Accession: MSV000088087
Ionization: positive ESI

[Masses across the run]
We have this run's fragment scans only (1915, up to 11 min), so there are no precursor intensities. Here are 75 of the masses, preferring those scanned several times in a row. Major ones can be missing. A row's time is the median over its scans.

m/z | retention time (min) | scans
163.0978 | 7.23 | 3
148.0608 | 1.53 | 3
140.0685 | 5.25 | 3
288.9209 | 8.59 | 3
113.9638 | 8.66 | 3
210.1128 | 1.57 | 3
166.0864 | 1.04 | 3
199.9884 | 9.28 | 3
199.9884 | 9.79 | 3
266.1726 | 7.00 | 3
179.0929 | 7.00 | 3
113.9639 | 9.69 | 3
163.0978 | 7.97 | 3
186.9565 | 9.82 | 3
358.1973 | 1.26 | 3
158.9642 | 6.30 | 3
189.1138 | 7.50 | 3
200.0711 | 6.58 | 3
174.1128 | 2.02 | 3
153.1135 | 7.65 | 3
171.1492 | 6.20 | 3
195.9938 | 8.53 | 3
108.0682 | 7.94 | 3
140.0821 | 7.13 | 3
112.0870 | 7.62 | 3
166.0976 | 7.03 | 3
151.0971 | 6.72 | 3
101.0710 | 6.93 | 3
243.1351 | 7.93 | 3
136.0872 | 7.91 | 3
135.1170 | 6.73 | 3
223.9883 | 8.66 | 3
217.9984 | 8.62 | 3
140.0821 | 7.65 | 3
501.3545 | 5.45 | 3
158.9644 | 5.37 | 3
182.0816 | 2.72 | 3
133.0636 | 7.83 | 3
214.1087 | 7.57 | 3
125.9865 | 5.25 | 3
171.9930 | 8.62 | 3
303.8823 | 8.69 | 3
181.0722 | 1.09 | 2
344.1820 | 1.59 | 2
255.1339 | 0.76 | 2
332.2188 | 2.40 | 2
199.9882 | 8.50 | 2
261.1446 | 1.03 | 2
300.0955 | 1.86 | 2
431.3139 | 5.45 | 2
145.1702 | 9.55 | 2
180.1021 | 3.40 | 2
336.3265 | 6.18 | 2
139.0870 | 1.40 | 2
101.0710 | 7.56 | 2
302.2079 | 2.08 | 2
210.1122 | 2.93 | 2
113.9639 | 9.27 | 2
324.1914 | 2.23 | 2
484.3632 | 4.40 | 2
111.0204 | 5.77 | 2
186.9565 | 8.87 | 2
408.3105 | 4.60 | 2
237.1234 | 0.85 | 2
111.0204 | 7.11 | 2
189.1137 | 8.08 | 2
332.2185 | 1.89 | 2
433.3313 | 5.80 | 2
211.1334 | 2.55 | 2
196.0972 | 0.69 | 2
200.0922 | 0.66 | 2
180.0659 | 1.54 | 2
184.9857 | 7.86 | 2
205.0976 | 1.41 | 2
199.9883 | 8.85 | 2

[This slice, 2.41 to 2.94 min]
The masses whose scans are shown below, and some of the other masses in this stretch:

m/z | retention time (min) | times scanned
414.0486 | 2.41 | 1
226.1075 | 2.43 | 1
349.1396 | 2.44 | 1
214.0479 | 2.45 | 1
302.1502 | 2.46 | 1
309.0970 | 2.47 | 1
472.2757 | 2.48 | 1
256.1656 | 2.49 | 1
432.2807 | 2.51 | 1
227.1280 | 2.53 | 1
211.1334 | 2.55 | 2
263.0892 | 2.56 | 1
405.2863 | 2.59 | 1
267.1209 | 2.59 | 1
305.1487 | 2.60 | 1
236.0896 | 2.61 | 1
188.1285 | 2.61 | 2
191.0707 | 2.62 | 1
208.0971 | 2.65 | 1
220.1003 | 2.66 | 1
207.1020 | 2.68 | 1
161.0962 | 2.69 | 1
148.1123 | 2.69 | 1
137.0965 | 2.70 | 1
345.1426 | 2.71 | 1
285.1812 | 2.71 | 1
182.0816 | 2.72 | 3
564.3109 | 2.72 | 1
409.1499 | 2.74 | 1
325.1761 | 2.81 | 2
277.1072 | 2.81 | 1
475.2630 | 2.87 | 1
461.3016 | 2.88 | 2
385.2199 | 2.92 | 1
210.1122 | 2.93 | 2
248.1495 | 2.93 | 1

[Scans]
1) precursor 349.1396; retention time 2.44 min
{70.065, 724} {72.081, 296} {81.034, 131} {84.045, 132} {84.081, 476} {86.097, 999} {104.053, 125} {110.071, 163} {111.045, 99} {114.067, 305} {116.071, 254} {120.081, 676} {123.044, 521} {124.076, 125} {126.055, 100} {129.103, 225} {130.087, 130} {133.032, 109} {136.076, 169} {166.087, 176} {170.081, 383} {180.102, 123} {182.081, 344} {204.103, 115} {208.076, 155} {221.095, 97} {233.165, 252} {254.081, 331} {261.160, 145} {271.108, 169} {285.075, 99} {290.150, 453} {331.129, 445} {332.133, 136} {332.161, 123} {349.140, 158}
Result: Tentative composition C17H21N2O6+.
Fragment ions: m/z 349.140 precursor | m/z 331.129 C17H19N2O5+ (H2O lost) | m/z 285.075 C16H13O5+ | m/z 271.108 C15H15N2O3+ (C2H6O3 lost) | m/z 261.160 C15H21N2O2+ (C2O4 lost) | m/z 254.081 C15H12NO3+ | m/z 233.165 C14H21N2O+ (C3O5 lost) | m/z 221.095 C16H13O+ | m/z 208.076 C14H10NO+ | m/z 204.103 C12H14NO2+ (C5H7NO4 lost) | m/z 182.081 C9H12NO3+ (C8H9NO3 lost) | m/z 180.102 C10H14NO2+ (C7H7NO4 lost) | m/z 170.081 C8H12NO3+ (C9H9NO3 lost) | m/z 166.087 C9H12NO2+ (C8H9NO4 lost) | m/z 136.076 C8H10NO+ | m/z 130.087 C6H12NO2+ | m/z 129.103 C6H13N2O+ | m/z 126.055 C6H8NO2+ | m/z 124.076 C7H10NO+ | m/z 123.044 C7H7O2+ | m/z 120.081 C8H10N+ | m/z 116.071 C5H10NO2+ | m/z 111.045 C6H7O2+ | m/z 86.097 C5H12N+ | m/z 84.081 C5H10N+ | m/z 84.045 C4H6NO+ | m/z 81.034 C5H5O+ | m/z 72.081 C4H10N+ | m/z 70.065 C4H8N+

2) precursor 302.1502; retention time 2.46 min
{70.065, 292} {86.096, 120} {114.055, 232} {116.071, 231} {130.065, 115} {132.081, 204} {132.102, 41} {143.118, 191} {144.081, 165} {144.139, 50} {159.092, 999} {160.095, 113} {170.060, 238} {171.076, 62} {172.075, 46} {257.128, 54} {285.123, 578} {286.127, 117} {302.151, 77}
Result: Formula C16H19N3O3, ion [M+H]+. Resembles trp-pro (c1[nH]c2ccccc2c1CC(N)C(=O)N1CCCC1C(=O)O) but not peak for peak; possibly an isomer. Class: Carboxylic acids and derivatives.
Fragment ions: m/z 302.151 precursor | m/z 285.123 C16H17N2O3+ (NH3 lost) | m/z 257.128 C15H17N2O2+ (CH3NO lost) | m/z 170.060 C11H8NO+ (C5H12N2O2 lost) | m/z 159.092 C10H11N2+ (C6H9NO3 lost) | m/z 144.081 C10H10N+ (C6H10N2O3 lost) | m/z 132.081 C9H10N+ (C7H10N2O3 lost)

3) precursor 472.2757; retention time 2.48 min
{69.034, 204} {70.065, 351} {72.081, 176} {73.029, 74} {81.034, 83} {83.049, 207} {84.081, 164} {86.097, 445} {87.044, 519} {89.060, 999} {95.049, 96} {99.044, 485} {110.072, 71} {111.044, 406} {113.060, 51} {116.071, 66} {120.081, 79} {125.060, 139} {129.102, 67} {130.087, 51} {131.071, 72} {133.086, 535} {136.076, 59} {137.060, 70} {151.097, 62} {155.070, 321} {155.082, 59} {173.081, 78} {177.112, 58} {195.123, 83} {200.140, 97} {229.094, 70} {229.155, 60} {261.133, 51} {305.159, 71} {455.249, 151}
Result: The ion is C20H42NO11+.
Fragment ions: m/z 455.249 C20H39O11+ (NH3 lost) | m/z 195.123 C8H19O5+ | m/z 177.112 C8H17O4+ | m/z 173.081 C8H13O4+ | m/z 155.070 C8H11O3+ | m/z 151.097 C6H15O4+ | m/z 137.060 C8H9O2+ | m/z 133.086 C6H13O3+ | m/z 131.071 C6H11O3+ | m/z 125.060 C7H9O2+ | m/z 113.060 C6H9O2+ | m/z 111.044 C6H7O2+ | m/z 99.044 C5H7O2+ | m/z 95.049 C6H7O+ | m/z 89.060 C4H9O2+ | m/z 87.044 C4H7O2+ | m/z 83.049 C5H7O+ | m/z 81.034 C5H5O+ | m/z 73.029 C3H5O2+ | m/z 69.034 C4H5O+

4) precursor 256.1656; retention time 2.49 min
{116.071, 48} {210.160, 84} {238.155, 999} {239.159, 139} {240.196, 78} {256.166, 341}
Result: Likely formula C12H21N3O3 ([M+H]+, ion C12H22N3O3+). Likely class: Carboxylic acids and derivatives.
Fragment ions: m/z 256.166 precursor | m/z 238.155 C12H20N3O2+ (H2O lost) | m/z 210.160 C11H20N3O+ (CH2O2 lost) | m/z 116.071 C5H10NO2+ (C7H12N2O lost)

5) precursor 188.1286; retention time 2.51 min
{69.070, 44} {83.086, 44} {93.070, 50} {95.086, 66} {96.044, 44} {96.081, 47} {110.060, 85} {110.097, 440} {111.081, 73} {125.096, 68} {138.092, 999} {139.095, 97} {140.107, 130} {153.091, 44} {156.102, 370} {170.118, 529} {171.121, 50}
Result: Likely formula C9H17NO3 ([M+H]+, ion C9H18NO3+).
Fragment ions: m/z 170.118 C9H16NO2+ (H2O lost) | m/z 156.102 C8H14NO2+ (CH4O lost) | m/z 153.091 C9H13O2+ (H2O + NH3 lost) | m/z 140.107 C8H14NO+ (CH4O2 lost) | m/z 138.092 C8H12NO+ | m/z 125.096 C8H13O+ (CH5NO2 lost) | m/z 111.081 C7H11O+ (C2H7NO2 lost) | m/z 110.097 C7H12N+ (C2H6O3 lost) | m/z 110.060 C6H8NO+ | m/z 96.081 C6H10N+ (C3H8O3 lost) | m/z 96.044 C5H6NO+ | m/z 95.086 C7H11+ (C2H7NO3 lost) | m/z 93.070 C7H9+ | m/z 83.086 C6H11+ (C3H7NO3 lost) | m/z 69.070 C5H9+ (C4H9NO3 lost)

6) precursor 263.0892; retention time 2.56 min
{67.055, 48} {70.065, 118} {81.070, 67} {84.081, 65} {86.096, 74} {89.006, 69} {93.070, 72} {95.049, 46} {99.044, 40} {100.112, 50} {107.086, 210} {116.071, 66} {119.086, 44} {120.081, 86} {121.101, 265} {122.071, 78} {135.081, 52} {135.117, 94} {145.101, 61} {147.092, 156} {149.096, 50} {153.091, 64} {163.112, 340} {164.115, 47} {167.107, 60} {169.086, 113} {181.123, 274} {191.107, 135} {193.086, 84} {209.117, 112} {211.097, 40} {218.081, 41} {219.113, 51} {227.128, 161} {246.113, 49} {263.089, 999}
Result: By mass alone: 163.112 C11H15O+, 149.096 C10H13O+, 147.092 C9H11N2+, 135.117 C10H15+, 135.081 C9H11O+, 122.071 C6H8N3+, 121.101 C9H13+, 120.081 C8H10N+, 119.086 C9H11+, 116.071 C5H10NO2+, 107.086 C8H11+, 100.112 C6H14N+, 99.044 C5H7O2+, 95.049 C6H7O+, 93.070 C7H9+, 86.096 C5H12N+, 84.081 C5H10N+, 81.070 C6H9+, 70.065 C4H8N+, 67.055 C5H7+. Commonly read as 120.081 (phenylalanine immonium), 86.096 (leucine or isoleucine immonium), 84.081 (lysine or pipecolate immonium), though other structures fit.

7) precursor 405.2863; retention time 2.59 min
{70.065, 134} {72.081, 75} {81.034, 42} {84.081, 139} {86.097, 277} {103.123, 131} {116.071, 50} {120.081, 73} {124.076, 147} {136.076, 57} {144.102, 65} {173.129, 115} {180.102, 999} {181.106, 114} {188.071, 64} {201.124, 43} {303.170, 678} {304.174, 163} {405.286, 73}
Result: Tentative composition C22H37N4O3+. A better scan would help confirm this.
Fragment ions: m/z 405.286 precursor | m/z 303.170 C17H23N2O3+ (C5H14N2 lost) | m/z 201.124 C9H17N2O3+ | m/z 188.071 C11H10NO2+ | m/z 180.102 C10H14NO2+ | m/z 173.129 C8H17N2O2+ | m/z 144.102 C7H14NO2+ | m/z 136.076 C8H10NO+ | m/z 124.076 C7H10NO+ | m/z 120.081 C8H10N+ | m/z 116.071 C5H10NO2+ | m/z 103.123 C5H15N2+ | m/z 86.097 C5H12N+ | m/z 84.081 C5H10N+ | m/z 81.034 C5H5O+ | m/z 72.081 C4H10N+ | m/z 70.065 C4H8N+

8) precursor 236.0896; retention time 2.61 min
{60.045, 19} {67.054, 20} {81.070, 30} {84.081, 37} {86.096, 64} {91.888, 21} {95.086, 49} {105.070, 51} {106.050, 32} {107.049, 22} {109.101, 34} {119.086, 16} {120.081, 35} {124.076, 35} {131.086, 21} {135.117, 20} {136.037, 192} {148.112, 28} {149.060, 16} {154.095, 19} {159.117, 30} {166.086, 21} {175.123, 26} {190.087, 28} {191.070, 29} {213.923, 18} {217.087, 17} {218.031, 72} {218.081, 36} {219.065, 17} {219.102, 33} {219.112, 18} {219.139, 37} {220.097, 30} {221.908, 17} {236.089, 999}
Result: Tentative composition C10H15NNaO4+. This ion alone may not settle the call.
Fragment ions: m/z 236.089 precursor | m/z 166.086 C9H12NO2+ (CH3NaO2 lost) | m/z 149.060 C9H9O2+ | m/z 136.037 C5H7NNaO2+ (C5H8O2 lost) | m/z 124.076 C7H10NO+ (C3H5NaO3 lost) | m/z 120.081 C8H10N+ (C2H5NaO4 lost) | m/z 119.086 C9H11+ (CH4NNaO4 lost) | m/z 109.101 C8H13+ (C2H2NNaO4 lost) | m/z 107.049 C7H7O+ (C3H8NNaO3 lost) | m/z 106.050 C3H8NO3+ (C7H7NaO lost) | m/z 105.070 C8H9+ (C2H6NNaO4 lost) | m/z 95.086 C7H11+ (C3H4NNaO4 lost) | m/z 86.096 C5H12N+ (C5H3NaO4 lost) | m/z 84.081 C5H10N+ (C5H5NaO4 lost) | m/z 81.070 C6H9+ (C4H6NNaO4 lost) | m/z 67.054 C5H7+ (C5H8NNaO4 lost) | m/z 60.045 C2H6NO+ (C8H9NaO3 lost)

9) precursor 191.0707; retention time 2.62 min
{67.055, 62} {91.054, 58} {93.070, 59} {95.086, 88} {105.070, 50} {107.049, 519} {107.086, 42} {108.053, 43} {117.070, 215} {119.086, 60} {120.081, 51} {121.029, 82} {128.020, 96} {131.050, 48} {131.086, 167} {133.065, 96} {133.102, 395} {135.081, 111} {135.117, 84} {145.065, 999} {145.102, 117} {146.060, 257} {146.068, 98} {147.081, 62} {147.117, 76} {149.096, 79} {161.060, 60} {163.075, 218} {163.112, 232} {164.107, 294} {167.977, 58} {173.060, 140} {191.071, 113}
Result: Tentative composition C11H11O3+.
Fragment ions: m/z 191.071 precursor | m/z 173.060 C11H9O2+ (H2O lost) | m/z 163.075 C10H11O2+ (CO lost) | m/z 161.060 C10H9O2+ (CH2O lost) | m/z 147.081 C10H11O+ (CO2 lost) | m/z 145.065 C10H9O+ (CH2O2 lost) | m/z 135.081 C9H11O+ (C2O2 lost) | m/z 133.065 C9H9O+ (C2H2O2 lost) | m/z 131.050 C9H7O+ (C2H4O2 lost) | m/z 121.029 C7H5O2+ (C4H6O lost) | m/z 119.086 C9H11+ (C2O3 lost) | m/z 117.070 C9H9+ (C2H2O3 lost) | m/z 107.086 C8H11+ (C3O3 lost) | m/z 107.049 C7H7O+ (C4H4O2 lost) | m/z 105.070 C8H9+ (C3H2O3 lost) | m/z 93.070 C7H9+ (C4H2O3 lost) | m/z 91.054 C7H7+ (C4H4O3 lost) | m/z 67.055 C5H7+ (C6H4O3 lost)

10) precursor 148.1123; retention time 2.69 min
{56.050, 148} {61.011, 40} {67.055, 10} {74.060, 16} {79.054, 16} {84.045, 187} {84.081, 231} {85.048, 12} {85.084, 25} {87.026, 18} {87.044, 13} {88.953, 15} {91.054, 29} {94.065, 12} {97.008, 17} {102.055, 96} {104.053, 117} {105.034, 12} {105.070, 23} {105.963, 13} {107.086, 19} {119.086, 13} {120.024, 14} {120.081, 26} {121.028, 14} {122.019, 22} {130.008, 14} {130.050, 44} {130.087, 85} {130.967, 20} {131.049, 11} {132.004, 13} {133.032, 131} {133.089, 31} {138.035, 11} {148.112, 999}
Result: The ion is C10H14N+. May be an in-source fragment.

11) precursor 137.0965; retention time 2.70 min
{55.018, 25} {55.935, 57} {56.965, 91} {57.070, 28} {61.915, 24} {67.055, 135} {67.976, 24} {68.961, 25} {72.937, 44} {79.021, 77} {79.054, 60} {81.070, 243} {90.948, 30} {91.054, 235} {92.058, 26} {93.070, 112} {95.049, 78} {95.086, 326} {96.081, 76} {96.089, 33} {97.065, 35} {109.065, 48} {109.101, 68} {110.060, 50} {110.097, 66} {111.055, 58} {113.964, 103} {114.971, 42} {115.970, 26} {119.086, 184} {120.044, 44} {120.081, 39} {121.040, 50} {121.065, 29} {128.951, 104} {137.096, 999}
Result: Mass differences fit H2O to 119.086, C2H2O to 95.086, C3H6 to 95.049, C2H6O to 91.054. By mass alone: 121.065 C8H9O+, 119.086 C9H11+, 109.101 C8H13+, 109.065 C7H9O+, 97.065 C6H9O+, 96.081 C6H10N+, 95.086 C7H11+, 95.049 C6H7O+, 93.070 C7H9+, 91.054 C7H7+, 81.070 C6H9+, 79.054 C6H7+, 67.055 C5H7+, 57.070 C4H9+, 55.018 C3H3O+. Commonly read as 91.054 (benzyl or tropylium), though other structures fit.

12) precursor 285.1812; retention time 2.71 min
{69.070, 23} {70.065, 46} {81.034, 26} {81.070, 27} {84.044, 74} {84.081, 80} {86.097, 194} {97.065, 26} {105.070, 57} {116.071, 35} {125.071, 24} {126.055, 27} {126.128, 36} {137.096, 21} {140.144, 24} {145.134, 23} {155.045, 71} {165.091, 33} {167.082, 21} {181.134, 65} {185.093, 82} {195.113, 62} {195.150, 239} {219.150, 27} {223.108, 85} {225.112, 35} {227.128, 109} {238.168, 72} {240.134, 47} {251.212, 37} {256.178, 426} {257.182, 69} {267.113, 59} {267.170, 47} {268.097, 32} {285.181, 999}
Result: Tentative composition C14H25N2O4+. A better scan would help confirm this.
Fragment ions: m/z 285.181 precursor | m/z 267.170 C14H23N2O3+ (H2O lost) | m/z 238.168 C13H22N2O2+• | m/z 227.128 C12H19O4+ (C2H6N2 lost) | m/z 225.112 C12H17O4+ (C2H8N2 lost) | m/z 223.108 C11H15N2O3+ | m/z 219.150 C13H19N2O+ | m/z 195.150 C11H19N2O+ (C3H6O3 lost) | m/z 195.113 C10H15N2O2+ (C4H10O2 lost) | m/z 185.093 C8H13N2O3+ (C6H12O lost) | m/z 181.134 C10H17N2O+ (C4H8O3 lost) | m/z 167.082 C8H11N2O2+ (C6H14O2 lost) | m/z 165.091 C10H13O2+ (C4H12N2O2 lost) | m/z 155.045 C6H7N2O3+ (C8H18O lost) | m/z 145.134 C7H17N2O+ (C7H8O3 lost) | m/z 140.144 C9H18N+ (C5H7NO4 lost) | m/z 137.096 C9H13O+ (C5H12N2O3 lost) | m/z 126.128 C8H16N+ (C6H9NO4 lost) | m/z 126.055 C6H8NO2+ (C8H17NO2 lost) | m/z 125.071 C6H9N2O+ (C8H16O3 lost) | m/z 116.071 C5H10NO2+ (C9H15NO2 lost) | m/z 105.070 C8H9+ (C6H16N2O4 lost) | m/z 97.065 C6H9O+ (C8H16N2O3 lost) | m/z 86.097 C5H12N+ (C9H13NO4 lost) | m/z 84.081 C5H10N+ | m/z 84.044 C4H6NO+ | m/z 81.070 C6H9+ | m/z 81.034 C5H5O+ | m/z 70.065 C4H8N+ | m/z 69.070 C5H9+

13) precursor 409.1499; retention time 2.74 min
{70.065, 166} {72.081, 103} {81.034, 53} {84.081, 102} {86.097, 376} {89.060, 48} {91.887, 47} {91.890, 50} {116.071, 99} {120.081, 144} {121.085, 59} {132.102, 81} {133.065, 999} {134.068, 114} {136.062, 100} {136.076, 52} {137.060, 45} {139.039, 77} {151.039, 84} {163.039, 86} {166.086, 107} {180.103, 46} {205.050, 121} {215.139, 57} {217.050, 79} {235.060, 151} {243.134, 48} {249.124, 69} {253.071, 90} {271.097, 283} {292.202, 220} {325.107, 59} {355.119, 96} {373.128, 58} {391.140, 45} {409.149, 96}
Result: By mass alone: 139.039 C7H7O3+, 136.076 C8H10NO+, 132.102 C6H14NO2+, 120.081 C8H10N+, 116.071 C5H10NO2+, 86.097 C5H12N+, 84.081 C5H10N+, 81.034 C5H5O+, 72.081 C4H10N+, 70.065 C4H8N+. Commonly read as 86.097 (leucine or isoleucine immonium), 70.065 (proline immonium), though other structures fit.

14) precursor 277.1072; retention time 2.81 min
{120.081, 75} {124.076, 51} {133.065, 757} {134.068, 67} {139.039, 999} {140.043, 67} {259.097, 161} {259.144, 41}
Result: [M+H]+ of C15H16O5; best candidate, uncertain: Oc1cccc(CC(O)Cc2c(O)cc(O)cc2O)c1. Likely class: Linear 1,3-diarylpropanoids.
Fragment ions: m/z 259.097 C15H15O4+ (H2O lost) | m/z 139.039 C7H7O3+ (C8H10O2 lost) | m/z 133.065 C9H9O+ (C6H8O4 lost)
Possible structures for C15H16O5 [M+H]+ (probability): Oc1cccc(CC(O)Cc2c(O)cc(O)cc2O)c1: 0.66 | OC1=CCC(C2Oc3cc(O)cc(O)c3CC2O)C=C1: 0.08 | not listed: 0.26

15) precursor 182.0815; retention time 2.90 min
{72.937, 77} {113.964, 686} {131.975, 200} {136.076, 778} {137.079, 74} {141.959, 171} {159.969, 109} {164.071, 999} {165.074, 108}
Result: Likely formula C9H11NO3 ([M+H]+, ion C9H12NO3+).
Fragment ions: m/z 164.071 C9H10NO2+ (H2O lost) | m/z 136.076 C8H10NO+ (CH2O2 lost)

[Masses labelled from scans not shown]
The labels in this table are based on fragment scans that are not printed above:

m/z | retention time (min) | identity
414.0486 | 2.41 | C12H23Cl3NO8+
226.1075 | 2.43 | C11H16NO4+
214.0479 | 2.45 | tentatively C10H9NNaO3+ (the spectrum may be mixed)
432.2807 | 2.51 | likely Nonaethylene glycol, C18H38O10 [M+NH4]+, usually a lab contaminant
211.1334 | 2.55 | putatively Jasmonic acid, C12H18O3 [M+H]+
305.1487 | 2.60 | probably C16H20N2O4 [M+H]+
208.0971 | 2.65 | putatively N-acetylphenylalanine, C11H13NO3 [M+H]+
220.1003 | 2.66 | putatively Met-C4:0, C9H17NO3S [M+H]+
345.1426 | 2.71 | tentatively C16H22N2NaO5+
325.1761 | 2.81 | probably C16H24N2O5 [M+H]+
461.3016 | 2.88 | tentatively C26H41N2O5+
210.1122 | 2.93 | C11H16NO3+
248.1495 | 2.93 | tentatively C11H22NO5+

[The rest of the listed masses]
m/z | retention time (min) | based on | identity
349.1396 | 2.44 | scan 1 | tentatively C17H21N2O6+
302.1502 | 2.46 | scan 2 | tentatively trp-pro or an isomer, C16H19N3O3 [M+H]+
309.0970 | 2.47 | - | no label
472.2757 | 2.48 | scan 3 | C20H42NO11+
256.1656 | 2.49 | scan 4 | probably C12H21N3O3 [M+H]+
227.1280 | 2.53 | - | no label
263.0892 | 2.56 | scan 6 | no label
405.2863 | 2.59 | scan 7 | tentatively C22H37N4O3+
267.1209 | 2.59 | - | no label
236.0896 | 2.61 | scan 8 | tentatively C10H15NNaO4+
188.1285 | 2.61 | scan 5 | probably C9H17NO3 [M+H]+
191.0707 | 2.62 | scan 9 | tentatively C11H11O3+
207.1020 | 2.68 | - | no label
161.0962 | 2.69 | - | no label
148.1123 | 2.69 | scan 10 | probably C10H14N+
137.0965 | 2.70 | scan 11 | no label
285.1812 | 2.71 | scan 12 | tentatively C14H25N2O4+
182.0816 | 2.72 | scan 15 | probably C9H11NO3 [M+H]+
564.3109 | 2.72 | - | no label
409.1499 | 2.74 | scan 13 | no label
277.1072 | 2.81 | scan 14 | tentatively Oc1cccc(CC(O)Cc2c(O)cc(O)cc2O)c1, C15H16O5 [M+H]+
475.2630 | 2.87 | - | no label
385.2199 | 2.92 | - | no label